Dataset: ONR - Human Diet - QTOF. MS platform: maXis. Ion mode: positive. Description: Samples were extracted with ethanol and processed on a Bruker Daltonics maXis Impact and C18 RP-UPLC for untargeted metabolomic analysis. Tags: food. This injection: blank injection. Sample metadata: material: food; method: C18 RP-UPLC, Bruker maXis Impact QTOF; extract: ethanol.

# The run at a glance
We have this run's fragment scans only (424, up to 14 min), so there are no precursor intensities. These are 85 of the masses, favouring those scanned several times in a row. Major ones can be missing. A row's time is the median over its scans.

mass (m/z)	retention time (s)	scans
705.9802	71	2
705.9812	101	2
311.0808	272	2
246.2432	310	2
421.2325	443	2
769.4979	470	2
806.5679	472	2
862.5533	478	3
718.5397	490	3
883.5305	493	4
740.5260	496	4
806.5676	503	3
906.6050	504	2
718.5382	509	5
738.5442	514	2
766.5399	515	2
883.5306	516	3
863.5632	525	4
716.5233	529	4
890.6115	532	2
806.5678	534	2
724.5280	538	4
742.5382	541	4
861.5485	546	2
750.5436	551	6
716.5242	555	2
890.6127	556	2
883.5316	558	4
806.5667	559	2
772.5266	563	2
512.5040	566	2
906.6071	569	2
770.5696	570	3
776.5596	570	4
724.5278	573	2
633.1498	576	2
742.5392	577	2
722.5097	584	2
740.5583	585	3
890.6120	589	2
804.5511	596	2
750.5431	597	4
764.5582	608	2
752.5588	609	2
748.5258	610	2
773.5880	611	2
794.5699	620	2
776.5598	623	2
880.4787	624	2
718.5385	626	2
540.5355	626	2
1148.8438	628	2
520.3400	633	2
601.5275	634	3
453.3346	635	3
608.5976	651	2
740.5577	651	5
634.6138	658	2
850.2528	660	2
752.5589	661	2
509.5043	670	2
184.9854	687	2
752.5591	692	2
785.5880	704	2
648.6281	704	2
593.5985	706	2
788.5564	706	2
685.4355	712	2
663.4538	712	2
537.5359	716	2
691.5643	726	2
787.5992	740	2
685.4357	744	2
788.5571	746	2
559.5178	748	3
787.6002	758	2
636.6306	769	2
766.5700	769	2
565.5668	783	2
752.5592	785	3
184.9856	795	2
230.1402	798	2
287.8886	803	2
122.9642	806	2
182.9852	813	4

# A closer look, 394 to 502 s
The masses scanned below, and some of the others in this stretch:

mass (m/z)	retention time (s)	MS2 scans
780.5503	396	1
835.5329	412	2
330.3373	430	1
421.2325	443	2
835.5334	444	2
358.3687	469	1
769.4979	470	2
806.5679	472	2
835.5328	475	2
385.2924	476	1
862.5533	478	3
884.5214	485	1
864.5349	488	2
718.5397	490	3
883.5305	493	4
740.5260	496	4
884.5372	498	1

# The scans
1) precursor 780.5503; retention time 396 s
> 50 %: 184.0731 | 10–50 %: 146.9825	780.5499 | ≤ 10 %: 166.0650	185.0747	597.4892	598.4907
Assigned product ions: 597.4892 C39H65O4+, 146.9825 C2H5NaO4P+. Ion formula probably C42H80NNaO8P+. Estimated probability 0.62.

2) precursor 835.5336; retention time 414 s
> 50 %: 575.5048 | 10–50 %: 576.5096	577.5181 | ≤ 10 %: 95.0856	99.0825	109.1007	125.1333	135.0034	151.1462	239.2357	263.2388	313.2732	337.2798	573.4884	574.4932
Assigned product ions: 577.5181 C37H69O4+, 575.5048 C37H67O4+. A weak lead: PI 34:2, C43H79O13P, [M+H]+. Estimated probability 0.64.

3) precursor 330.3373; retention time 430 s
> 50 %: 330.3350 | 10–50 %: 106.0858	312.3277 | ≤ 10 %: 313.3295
Precursor loses H2O to 312.3277. The ion is C20H44NO2+.

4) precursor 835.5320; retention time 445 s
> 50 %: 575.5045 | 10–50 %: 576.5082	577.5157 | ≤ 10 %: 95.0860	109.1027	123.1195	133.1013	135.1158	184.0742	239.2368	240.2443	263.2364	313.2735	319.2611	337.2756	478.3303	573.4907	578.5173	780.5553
Peaks explained: 575.5045 C37H67O4+, 313.2735 C19H37O3+, 263.2364 C18H31O+, 239.2368 C16H31O+, 95.0860 C7H11+. A weak lead: PI 34:2, C43H79O13P, [M+H]+. Estimated probability 0.64.

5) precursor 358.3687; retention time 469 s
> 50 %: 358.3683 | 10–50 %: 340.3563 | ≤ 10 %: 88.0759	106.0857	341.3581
The ion is C22H48NO2+.

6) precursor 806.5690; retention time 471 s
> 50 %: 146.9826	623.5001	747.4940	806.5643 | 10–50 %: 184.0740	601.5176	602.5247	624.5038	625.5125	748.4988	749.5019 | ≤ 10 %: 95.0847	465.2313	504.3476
Precursor loses C3H9N to 747.4940. Assigned product ions: 747.4940 C41H73NaO8P+, 146.9826 C2H5NaO4P+. Ion formula probably C44H82NNaO8P+. Estimated probability 0.74. Likely class: Glycerophospholipids.

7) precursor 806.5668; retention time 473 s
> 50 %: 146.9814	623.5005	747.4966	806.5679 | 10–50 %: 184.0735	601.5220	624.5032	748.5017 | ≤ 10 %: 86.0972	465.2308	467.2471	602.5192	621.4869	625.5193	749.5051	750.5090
Fragments: 747.4966 C41H73NaO8P+, 146.9814 C2H5NaO4P+. Ion formula probably C44H82NNaO8P+. Estimated probability 0.74.

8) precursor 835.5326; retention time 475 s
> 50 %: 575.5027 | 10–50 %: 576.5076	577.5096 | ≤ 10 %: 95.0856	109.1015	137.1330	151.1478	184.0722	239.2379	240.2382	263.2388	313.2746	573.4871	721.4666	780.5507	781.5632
Assigned product ions: 575.5027 C37H67O4+, 313.2746 C19H37O3+, 239.2379 C16H31O+. A weak lead: PI 34:2, C43H79O13P, [M+H]+. Estimated probability 0.63.

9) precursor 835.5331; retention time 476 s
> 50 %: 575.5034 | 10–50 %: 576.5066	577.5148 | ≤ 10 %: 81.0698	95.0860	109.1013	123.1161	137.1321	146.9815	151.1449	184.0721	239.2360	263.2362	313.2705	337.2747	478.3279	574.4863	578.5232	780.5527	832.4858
Peaks explained: 575.5034 C37H67O4+, 109.1013 C8H13+, 95.0860 C7H11+. A weak lead: PI 34:2, C43H79O13P, [M+H]+. Estimated probability 0.62.

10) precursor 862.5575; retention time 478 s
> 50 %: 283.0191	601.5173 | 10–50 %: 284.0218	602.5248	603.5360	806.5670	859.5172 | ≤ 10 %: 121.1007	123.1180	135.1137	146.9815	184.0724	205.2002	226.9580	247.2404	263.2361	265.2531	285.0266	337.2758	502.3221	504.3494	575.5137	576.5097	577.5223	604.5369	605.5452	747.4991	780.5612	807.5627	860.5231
Ion formula probably C46H82NNaO10P+. The call may need more than this one scan. Estimated probability 0.61.

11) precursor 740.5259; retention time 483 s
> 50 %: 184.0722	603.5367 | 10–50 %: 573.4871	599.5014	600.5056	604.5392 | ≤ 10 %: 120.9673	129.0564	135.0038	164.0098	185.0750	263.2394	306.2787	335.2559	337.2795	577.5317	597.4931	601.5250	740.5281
Assigned ions: 603.5367 C39H71O4+, 573.4871 C37H65O4+. Ion formula probably C41H75NO8P+. Estimated probability 0.84. Likely class: Glycerophospholipids.

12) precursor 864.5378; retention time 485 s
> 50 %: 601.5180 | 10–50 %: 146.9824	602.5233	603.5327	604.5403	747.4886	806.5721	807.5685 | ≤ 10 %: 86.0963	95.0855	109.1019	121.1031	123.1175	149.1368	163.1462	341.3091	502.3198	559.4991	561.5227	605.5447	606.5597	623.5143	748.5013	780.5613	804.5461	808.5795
No confident formula. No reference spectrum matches.

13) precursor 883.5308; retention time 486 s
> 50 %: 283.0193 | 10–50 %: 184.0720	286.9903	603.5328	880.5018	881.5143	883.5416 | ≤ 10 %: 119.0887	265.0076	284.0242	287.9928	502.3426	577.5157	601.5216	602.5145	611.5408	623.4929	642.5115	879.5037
Assigned ions: 611.5408 C41H71O3+, 601.5216 C39H69O4+, 283.0193 C6H13NaO9P+. C45H81NaO13P+; most likely C45H81O13P as [M+Na]+. No structure assigned. Estimated probability 0.91.

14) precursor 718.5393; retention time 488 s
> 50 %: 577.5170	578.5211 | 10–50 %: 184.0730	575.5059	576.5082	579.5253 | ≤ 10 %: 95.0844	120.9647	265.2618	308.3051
The ion is C39H77NO8P+. Estimated probability 1.00.

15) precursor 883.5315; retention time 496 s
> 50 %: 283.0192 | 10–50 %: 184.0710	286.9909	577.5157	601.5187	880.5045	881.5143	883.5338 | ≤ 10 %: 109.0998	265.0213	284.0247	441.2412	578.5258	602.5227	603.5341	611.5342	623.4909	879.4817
Fragment formulas: 577.5157 C35H70NaO4+, 283.0192 C6H13NaO9P+. C45H81NaO13P+; most likely C45H81O13P as [M+Na]+. No structure assigned. Estimated probability 0.90. Likely class: Glycerophospholipids.

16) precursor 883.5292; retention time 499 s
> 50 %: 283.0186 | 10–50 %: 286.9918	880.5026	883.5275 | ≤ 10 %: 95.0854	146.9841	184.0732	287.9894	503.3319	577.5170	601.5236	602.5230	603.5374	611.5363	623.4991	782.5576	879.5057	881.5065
Fragment formulas: 286.9918 C8H9NaO8P+, 283.0186 C6H13NaO9P+. C45H81NaO13P+; most likely C45H81O13P as [M+Na]+. No structure assigned. Estimated probability 0.90.

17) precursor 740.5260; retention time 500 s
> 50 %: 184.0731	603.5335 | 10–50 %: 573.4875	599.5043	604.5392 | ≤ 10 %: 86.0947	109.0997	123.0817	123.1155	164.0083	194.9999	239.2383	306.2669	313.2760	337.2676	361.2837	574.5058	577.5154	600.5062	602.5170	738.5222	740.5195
Assigned ions: 603.5335 C39H71O4+, 599.5043 C39H67O4+, 573.4875 C37H65O4+. Ion formula probably C41H75NO8P+. Estimated probability 0.72.

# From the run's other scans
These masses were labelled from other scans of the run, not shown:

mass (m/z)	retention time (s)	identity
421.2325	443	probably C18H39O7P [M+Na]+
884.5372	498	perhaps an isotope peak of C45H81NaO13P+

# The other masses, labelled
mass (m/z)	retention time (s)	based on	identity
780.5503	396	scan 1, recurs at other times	tentatively C42H80NNaO8P+ (perhaps background, or a peak's tail)
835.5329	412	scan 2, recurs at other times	tentatively PI 34:2, C43H79O13P [M+H]+ (perhaps background, or a peak's tail)
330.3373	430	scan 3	probably C20H44NO2+
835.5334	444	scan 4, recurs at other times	tentatively PI 34:2, C43H79O13P [M+H]+ (perhaps background, or a peak's tail)
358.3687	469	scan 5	probably C22H48NO2+
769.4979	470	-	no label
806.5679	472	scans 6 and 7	tentatively C44H82NNaO8P+
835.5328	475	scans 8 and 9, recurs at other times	tentatively PI 34:2, C43H79O13P [M+H]+ (perhaps background, or a peak's tail)
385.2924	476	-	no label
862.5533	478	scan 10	tentatively C46H82NNaO10P+
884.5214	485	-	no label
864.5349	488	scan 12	no label
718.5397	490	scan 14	C39H77NO8P+
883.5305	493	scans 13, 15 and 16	probably C45H81O13P [M+Na]+
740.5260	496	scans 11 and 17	tentatively C41H75NO8P+